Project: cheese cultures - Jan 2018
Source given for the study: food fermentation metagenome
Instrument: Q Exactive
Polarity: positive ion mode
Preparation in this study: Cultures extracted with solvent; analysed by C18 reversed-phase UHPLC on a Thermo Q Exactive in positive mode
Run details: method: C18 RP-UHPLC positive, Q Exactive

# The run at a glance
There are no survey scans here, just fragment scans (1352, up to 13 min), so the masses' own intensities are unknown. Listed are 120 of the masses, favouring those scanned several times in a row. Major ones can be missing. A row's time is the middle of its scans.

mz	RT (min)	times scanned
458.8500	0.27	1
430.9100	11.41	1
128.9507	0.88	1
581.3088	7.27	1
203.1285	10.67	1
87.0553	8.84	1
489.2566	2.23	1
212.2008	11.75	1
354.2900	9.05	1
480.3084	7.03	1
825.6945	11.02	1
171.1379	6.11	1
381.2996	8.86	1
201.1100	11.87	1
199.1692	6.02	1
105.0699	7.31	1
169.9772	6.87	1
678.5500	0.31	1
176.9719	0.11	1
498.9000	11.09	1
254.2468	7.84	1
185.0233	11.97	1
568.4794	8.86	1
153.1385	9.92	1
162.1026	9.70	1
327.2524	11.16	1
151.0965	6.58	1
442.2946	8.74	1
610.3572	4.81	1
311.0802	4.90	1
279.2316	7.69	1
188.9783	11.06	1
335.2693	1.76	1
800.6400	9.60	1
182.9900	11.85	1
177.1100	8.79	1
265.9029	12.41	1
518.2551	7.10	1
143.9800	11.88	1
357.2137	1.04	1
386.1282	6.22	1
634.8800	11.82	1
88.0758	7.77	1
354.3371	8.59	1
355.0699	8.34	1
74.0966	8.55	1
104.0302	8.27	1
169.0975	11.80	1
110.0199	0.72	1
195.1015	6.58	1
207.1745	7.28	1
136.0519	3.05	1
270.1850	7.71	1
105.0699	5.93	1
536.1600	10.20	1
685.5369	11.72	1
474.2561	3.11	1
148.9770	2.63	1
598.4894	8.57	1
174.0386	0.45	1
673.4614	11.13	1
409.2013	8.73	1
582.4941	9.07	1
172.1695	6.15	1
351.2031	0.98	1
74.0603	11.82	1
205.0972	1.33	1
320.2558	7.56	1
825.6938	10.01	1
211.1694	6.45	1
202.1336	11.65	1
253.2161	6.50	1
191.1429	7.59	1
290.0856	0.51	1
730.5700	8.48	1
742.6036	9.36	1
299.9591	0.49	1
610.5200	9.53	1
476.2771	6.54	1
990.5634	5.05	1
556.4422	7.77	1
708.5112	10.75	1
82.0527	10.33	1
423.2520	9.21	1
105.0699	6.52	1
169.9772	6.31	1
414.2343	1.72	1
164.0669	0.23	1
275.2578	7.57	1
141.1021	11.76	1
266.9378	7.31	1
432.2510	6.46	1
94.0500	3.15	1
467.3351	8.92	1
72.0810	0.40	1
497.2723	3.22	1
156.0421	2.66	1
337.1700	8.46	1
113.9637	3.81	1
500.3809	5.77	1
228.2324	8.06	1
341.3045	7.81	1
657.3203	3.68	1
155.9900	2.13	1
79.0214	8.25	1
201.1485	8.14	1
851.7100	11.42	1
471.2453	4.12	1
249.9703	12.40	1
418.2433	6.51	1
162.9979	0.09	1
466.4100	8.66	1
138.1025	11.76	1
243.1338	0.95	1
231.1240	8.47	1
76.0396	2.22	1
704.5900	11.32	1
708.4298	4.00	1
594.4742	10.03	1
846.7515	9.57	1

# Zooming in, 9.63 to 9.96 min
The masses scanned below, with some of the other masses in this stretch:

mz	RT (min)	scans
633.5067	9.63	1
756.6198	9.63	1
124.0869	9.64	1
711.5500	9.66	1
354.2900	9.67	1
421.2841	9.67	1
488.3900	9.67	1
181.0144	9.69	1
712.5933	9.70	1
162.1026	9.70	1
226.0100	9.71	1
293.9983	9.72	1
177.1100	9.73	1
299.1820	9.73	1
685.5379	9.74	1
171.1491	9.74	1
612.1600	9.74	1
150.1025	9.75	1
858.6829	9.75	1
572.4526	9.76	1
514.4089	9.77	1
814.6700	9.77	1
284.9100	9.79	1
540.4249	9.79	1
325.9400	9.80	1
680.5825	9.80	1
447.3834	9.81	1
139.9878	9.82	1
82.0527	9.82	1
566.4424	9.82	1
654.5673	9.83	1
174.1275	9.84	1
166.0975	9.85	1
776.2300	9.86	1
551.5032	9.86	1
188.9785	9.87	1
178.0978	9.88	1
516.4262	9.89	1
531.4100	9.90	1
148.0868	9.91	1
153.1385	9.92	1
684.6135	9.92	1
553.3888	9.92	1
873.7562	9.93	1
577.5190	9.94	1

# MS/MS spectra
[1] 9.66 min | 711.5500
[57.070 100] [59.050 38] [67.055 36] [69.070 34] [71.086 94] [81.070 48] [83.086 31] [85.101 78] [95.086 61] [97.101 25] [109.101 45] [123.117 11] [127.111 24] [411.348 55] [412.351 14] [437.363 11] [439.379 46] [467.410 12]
Ion C43H76NaO6+, likely [M+Na]+ of C43H76O6; structure open. Likely class: Glycerolipids.
Fragment ions:
  467.410 C29H55O4+
  439.379 C27H51O4+
  437.363 C27H49O4+
  411.348 C25H47O4+
  127.111 C8H15O+
  123.117 C9H15+
  109.101 C8H13+
  97.101 C7H13+
  95.086 C7H11+
  85.101 C6H13+
  83.086 C6H11+
  81.070 C6H9+
  71.086 C5H11+
  69.070 C5H9+
  67.055 C5H7+
  59.050 C3H7O+
  57.070 C4H9+

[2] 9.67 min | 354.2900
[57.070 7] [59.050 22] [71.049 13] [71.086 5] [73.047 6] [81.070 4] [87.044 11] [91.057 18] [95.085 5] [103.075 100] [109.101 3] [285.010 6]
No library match. No formula scored well. Fragments with one fitting formula: 103.075 C5H11O2+, 87.044 C4H7O2+, 71.086 C5H11+, 71.049 C4H7O+, 59.050 C3H7O+, 57.070 C4H9+.

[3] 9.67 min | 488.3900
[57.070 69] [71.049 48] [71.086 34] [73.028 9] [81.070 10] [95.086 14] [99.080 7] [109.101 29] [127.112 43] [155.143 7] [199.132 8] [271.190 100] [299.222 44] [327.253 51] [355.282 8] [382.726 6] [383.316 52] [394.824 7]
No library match. No formula scored well. Fragments with one fitting formula: 155.143 C10H19O+, 127.112 C8H15O+, 109.101 C8H13+, 99.080 C6H11O+, 95.086 C7H11+, 81.070 C6H9+, 73.028 C3H5O2+, 71.086 C5H11+, 71.049 C4H7O+, 57.070 C4H9+.

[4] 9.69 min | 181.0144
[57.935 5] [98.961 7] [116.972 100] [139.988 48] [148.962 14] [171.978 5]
Reads as inorganic or metal-containing ion.

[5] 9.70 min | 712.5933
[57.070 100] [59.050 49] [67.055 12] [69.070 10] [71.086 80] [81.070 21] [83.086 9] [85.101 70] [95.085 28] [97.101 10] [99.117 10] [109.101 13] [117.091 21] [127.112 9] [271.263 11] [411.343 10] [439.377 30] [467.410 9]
Best ion formula, uncertain: C38H82NO10+.
Fragment ions:
  271.263 C17H35O2+
  127.112 C8H15O+
  117.091 C6H13O2+
  109.101 C8H13+
  99.117 C7H15+
  97.101 C7H13+
  95.085 C7H11+
  85.101 C6H13+
  83.086 C6H11+
  81.070 C6H9+
  71.086 C5H11+
  69.070 C5H9+
  67.055 C5H7+
  59.050 C3H7O+
  57.070 C4H9+
Candidates for C38H78O10 [M+NH4]+, with the chance of each:
  CCCCCCCCCCCCCCOCC(C)OCC(C)OCC(C)OCC(C)OCC(C)OCC(C)OCCOCCOCCO, p=0.11
  CCCCCCCCCCCOCC(C)OCC(C)OCC(C)OCC(C)OCC(C)OCC(C)OCC(C)OCC(C)OCC(C)O (in silico), p=0.04
  something else, p=0.85

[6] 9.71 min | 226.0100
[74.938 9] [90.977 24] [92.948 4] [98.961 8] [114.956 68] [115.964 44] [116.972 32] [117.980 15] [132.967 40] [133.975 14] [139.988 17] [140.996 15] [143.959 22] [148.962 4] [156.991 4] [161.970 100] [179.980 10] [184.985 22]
Reads as inorganic or metal-containing ion.

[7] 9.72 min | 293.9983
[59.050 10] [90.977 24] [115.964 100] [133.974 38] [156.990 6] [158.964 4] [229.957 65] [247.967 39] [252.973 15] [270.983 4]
Reads as inorganic or metal-containing ion.

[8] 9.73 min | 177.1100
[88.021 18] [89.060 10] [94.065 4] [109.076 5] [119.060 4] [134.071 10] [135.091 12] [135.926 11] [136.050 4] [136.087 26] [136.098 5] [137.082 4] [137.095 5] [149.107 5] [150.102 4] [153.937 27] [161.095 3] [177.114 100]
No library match. No formula scored well. Fragments with one fitting formula: 109.076 C6H9N2+, 94.065 C6H8N+.

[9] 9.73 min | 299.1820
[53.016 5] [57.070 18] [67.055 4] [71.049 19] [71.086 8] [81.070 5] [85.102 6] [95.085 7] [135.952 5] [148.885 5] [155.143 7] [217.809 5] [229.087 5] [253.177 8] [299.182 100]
Best ion formula, uncertain: C14H28NaO5+. Another ion of the same compound would help confirm this.
Fragment ions:
  299.182 precursor
  253.177 C13H26NaO3+ loss of CH2O2
  155.143 C10H19O+
  95.085 C7H11+
  85.102 C6H13+
  81.070 C6H9+
  71.086 C5H11+
  71.049 C4H7O+
  67.055 C5H7+
  57.070 C4H9+

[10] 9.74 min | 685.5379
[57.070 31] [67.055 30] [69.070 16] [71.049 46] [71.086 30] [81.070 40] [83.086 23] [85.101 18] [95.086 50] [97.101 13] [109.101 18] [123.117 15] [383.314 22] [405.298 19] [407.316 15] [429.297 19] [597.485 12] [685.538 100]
Ion C41H74NaO6+, likely [M+Na]+ of C41H74O6; structure open. Likely class: Glycerolipids.
Fragment ions:
  685.538 precursor
  429.297 C25H42NaO4+
  407.316 C25H43O4+
  123.117 C9H15+
  109.101 C8H13+
  97.101 C7H13+
  95.086 C7H11+
  85.101 C6H13+
  83.086 C6H11+
  81.070 C6H9+
  71.086 C5H11+
  71.049 C4H7O+
  69.070 C5H9+
  67.055 C5H7+
  57.070 C4H9+

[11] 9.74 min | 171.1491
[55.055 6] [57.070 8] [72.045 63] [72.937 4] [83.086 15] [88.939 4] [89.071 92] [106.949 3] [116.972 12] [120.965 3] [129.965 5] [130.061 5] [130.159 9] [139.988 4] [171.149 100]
[M+H]+ of C9H18N2O; best candidate, uncertain: 3-Cyclohexyl-1,1-dimethylurea, CN(C)C(=O)NC1CCCCC1.
Fragment ions:
  171.149 precursor
  89.071 C3H9N2O+ loss of C6H10
  83.086 C6H11+ loss of C3H8N2O
  72.045 C3H6NO+ loss of C6H13N
  57.070 C4H9+
  55.055 C4H7+
Candidates for C9H18N2O [M+H]+, with the chance of each:
  3-Cyclohexyl-1,1-dimethylurea, CN(C)C(=O)NC1CCCCC1, p=0.54
  something else, p=0.46

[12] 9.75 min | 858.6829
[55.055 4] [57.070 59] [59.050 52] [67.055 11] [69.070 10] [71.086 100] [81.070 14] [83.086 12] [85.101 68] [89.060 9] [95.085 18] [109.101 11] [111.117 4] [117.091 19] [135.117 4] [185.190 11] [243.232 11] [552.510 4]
Ion C45H96NO13+, likely [M+NH4]+ of C45H92O13; structure open. Likely class: Organooxygen compounds.
Fragment ions:
  243.232 C15H31O2+
  185.190 C12H25O+
  117.091 C6H13O2+
  111.117 C8H15+
  109.101 C8H13+
  95.085 C7H11+
  85.101 C6H13+
  83.086 C6H11+
  81.070 C6H9+
  71.086 C5H11+
  69.070 C5H9+
  67.055 C5H7+
  59.050 C3H7O+
  57.070 C4H9+
Candidates for C45H92O13 [M+NH4]+, with the chance of each:
  CCCCCCCCCCCCOCCOCCOCCOCCOCCOCCOCCOCCOCCOCCOCCOCCOCCCCCCCCC (in silico), p=0.13
  CCCCCCCCCCCCCCCOCC(C)OCC(C)OCC(C)OCC(C)OCC(C)OCC(C)OCCOCCOCCOCCOCCOCCO, p=0.07
  something else, p=0.80

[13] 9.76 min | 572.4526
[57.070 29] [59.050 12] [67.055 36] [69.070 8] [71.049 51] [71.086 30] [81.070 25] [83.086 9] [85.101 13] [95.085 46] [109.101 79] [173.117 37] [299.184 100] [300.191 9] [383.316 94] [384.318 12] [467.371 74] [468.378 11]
Best ion formula, uncertain: C32H62NO7+.
Fragment ions:
  383.316 C23H43O4+
  299.184 C16H27O5+
  173.117 C9H17O3+
  109.101 C8H13+
  95.085 C7H11+
  85.101 C6H13+
  83.086 C6H11+
  81.070 C6H9+
  71.086 C5H11+
  71.049 C4H7O+
  69.070 C5H9+
  67.055 C5H7+
  59.050 C3H7O+
  57.070 C4H9+

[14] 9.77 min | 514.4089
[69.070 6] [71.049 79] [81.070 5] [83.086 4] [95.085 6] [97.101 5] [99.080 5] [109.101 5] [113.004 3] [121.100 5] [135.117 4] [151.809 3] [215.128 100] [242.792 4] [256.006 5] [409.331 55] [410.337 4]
Best ion formula, uncertain: C29H56NO6+.
Fragment ions:
  409.331 C25H45O4+
  215.128 C11H19O4+
  121.100 C9H13+
  109.101 C8H13+
  99.080 C6H11O+
  97.101 C7H13+
  95.085 C7H11+
  83.086 C6H11+
  81.070 C6H9+
  71.049 C4H7O+
  69.070 C5H9+

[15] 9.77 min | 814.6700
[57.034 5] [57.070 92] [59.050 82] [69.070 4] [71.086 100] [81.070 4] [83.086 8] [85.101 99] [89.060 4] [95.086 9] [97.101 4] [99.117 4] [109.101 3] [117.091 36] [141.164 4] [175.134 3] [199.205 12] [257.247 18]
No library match. No formula scored well. Fragments with one fitting formula: 117.091 C6H13O2+, 95.086 C7H11+, 85.101 C6H13+, 83.086 C6H11+, 71.086 C5H11+, 59.050 C3H7O+, 57.070 C4H9+.

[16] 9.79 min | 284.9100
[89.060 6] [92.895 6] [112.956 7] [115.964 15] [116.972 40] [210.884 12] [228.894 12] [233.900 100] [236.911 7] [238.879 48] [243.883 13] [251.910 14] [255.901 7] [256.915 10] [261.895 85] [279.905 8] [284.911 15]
Reads as inorganic or metal-containing ion.

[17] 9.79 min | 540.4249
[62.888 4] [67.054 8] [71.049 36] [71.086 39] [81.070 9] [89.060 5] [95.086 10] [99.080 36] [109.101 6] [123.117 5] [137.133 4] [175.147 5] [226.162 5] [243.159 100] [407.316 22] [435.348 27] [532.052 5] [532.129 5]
Best ion formula, uncertain: C31H58NO6+.
Fragment ions:
  435.348 C27H47O4+
  407.316 C25H43O4+
  243.159 C13H23O4+
  137.133 C10H17+
  123.117 C9H15+
  109.101 C8H13+
  99.080 C6H11O+
  95.086 C7H11+
  81.070 C6H9+
  71.086 C5H11+
  71.049 C4H7O+
  67.054 C5H7+

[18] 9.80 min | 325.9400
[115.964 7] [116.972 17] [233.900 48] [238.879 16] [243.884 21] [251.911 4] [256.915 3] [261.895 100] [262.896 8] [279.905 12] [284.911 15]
Reads as inorganic or metal-containing ion.

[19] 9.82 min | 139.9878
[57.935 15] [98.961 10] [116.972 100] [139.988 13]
Reads as inorganic or metal-containing ion.

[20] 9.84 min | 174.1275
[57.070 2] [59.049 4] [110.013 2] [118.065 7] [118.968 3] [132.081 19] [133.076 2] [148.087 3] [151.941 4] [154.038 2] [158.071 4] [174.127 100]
[M+H]+ of C12H15N; best candidate, uncertain: 2,2,4-Trimethyl-1,2-dihydroquinoline, CC1=CC(C)(C)Nc2ccccc21.
Fragment ions:
  174.127 precursor
  132.081 C9H10N+ loss of C3H6
  118.065 C8H8N+ loss of C4H8
  57.070 C4H9+
Candidates for C12H15N [M+H]+, with the chance of each:
  2,2,4-Trimethyl-1,2-dihydroquinoline, CC1=CC(C)(C)Nc2ccccc21, p=0.58
  something else, p=0.42

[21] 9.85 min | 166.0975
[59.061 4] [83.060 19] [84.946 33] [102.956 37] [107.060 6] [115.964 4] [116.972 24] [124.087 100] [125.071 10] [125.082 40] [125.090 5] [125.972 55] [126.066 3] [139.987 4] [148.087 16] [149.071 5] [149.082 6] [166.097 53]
Ion C8H12N3O+, likely [M+H]+ of C8H11N3O; structure open.

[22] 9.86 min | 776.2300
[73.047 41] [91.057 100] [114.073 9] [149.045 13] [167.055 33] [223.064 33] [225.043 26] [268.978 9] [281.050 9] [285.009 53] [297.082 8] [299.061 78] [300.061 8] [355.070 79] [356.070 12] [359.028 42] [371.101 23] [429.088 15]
Reads as siloxane background ion.

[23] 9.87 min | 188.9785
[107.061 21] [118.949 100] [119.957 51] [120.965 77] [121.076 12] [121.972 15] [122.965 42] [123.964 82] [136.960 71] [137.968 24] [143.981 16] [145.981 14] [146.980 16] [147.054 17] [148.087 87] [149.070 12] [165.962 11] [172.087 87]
Reads as inorganic or metal-containing ion. A better scan would help confirm this.

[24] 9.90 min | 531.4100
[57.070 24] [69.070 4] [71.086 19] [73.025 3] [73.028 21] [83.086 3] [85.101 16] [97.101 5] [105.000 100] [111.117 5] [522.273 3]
Likely CCCCCCCCCCCCOC(=O)CCSCCC(=O)OCCCCCCC(O)CCCCC or a close isomer (C30H58O5S, [M+H]+). Likely class: Carboxylic acids and derivatives.
Fragment ions:
  111.117 C8H15+
  105.000 C3H5O2S+
  97.101 C7H13+
  85.101 C6H13+
  73.028 C3H5O2+
  71.086 C5H11+
  57.070 C4H9+

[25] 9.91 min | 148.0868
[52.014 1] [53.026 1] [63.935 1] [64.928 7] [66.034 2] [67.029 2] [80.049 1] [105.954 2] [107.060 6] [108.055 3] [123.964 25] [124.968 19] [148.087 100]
Best ion formula, uncertain: C8H10N3+.

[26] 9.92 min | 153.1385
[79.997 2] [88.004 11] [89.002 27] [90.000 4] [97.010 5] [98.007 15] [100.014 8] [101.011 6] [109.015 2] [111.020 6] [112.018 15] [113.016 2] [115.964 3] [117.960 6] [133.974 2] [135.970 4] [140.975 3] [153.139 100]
Ion formula C9H17N2+; adduct and structure open. Another ion of the same compound would help confirm this.

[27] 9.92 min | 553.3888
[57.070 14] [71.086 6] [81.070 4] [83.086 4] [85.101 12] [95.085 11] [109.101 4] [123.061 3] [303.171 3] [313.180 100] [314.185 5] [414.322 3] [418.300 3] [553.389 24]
Best ion formula, uncertain: C30H58NaO5S+. A better scan would help confirm this.
Fragment ions:
  553.389 precursor
  313.180 C15H30NaO3S+
  109.101 C8H13+
  95.085 C7H11+
  85.101 C6H13+
  71.086 C5H11+
  57.070 C4H9+
Candidates for C30H58O5S [M+Na]+, with the chance of each:
  Didodecyl 3,3'-sulphinylbispropionate, CCCCCCCCCCCCOC(=O)CC[S+]([O-])CCC(=O)OCCCCCCCCCCCC, p=0.24
  something else, p=0.76

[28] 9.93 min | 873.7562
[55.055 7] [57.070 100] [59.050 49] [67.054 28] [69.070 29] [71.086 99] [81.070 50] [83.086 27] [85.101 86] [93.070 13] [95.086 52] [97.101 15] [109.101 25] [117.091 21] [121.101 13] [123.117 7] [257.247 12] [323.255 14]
Best ion formula, uncertain: C55H101O7+.
Fragment ions:
  257.247 C16H33O2+
  123.117 C9H15+
  121.101 C9H13+
  117.091 C6H13O2+
  109.101 C8H13+
  97.101 C7H13+
  95.086 C7H11+
  93.070 C7H9+
  85.101 C6H13+
  83.086 C6H11+
  81.070 C6H9+
  71.086 C5H11+
  69.070 C5H9+
  67.054 C5H7+
  59.050 C3H7O+
  57.070 C4H9+
  55.055 C4H7+

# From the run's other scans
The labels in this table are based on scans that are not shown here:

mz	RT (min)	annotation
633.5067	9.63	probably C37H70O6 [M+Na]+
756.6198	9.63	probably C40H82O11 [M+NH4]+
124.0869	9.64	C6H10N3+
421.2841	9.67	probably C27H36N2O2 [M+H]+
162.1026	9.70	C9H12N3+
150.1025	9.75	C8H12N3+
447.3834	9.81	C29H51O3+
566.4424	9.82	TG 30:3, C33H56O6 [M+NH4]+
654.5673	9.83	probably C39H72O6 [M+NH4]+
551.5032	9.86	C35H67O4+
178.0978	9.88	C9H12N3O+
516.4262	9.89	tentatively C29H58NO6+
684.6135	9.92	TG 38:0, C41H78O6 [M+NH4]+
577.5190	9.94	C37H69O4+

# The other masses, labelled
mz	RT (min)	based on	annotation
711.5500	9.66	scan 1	probably C43H76O6 [M+Na]+
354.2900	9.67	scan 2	no label
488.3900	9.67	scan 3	no label
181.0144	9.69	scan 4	probably an inorganic or metal-containing ion
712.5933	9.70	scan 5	tentatively C38H82NO10+
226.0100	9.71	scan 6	probably an inorganic or metal-containing ion
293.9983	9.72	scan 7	probably an inorganic or metal-containing ion
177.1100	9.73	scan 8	no label
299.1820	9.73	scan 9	tentatively C14H28NaO5+
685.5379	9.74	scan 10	probably C41H74O6 [M+Na]+
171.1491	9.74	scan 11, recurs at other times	tentatively 3-Cyclohexyl-1,1-dimethylurea, C9H18N2O [M+H]+ (perhaps background, or a peak's tail)
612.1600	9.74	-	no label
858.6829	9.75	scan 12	probably C45H92O13 [M+NH4]+
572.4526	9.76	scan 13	tentatively C32H62NO7+
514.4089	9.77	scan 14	tentatively C29H56NO6+
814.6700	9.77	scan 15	no label
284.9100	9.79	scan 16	probably an inorganic or metal-containing ion
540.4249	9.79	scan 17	tentatively C31H58NO6+
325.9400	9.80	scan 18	probably an inorganic or metal-containing ion
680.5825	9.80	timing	probably [M+NH4]+ of the molecule that gives 685.5379 (C41H74O6)
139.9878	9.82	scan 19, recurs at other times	probably an inorganic or metal-containing ion (perhaps background, or a peak's tail)
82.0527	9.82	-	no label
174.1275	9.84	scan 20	tentatively 2,2,4-Trimethyl-1,2-dihydroquinoline, C12H15N [M+H]+, usually a lab contaminant
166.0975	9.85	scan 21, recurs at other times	probably C8H11N3O [M+H]+ (perhaps background, or a peak's tail)
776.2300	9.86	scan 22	probably a siloxane background ion
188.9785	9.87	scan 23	probably an inorganic or metal-containing ion
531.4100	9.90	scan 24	likely CCCCCCCCCCCCOC(=O)CCSCCC(=O)OCCCCCCC(O)CCCCC or an isomer, C30H58O5S [M+H]+, usually a lab contaminant
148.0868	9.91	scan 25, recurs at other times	tentatively C8H10N3+ (perhaps background, or a peak's tail)
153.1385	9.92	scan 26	probably C9H17N2+
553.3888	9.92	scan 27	tentatively C30H58NaO5S+
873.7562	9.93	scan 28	tentatively C55H101O7+

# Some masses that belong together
- At 9.74 min, 2 masses probably come from one molecule, C41H74O6: 685.5379 [M+Na]+ and 680.5825 [M+NH4]+.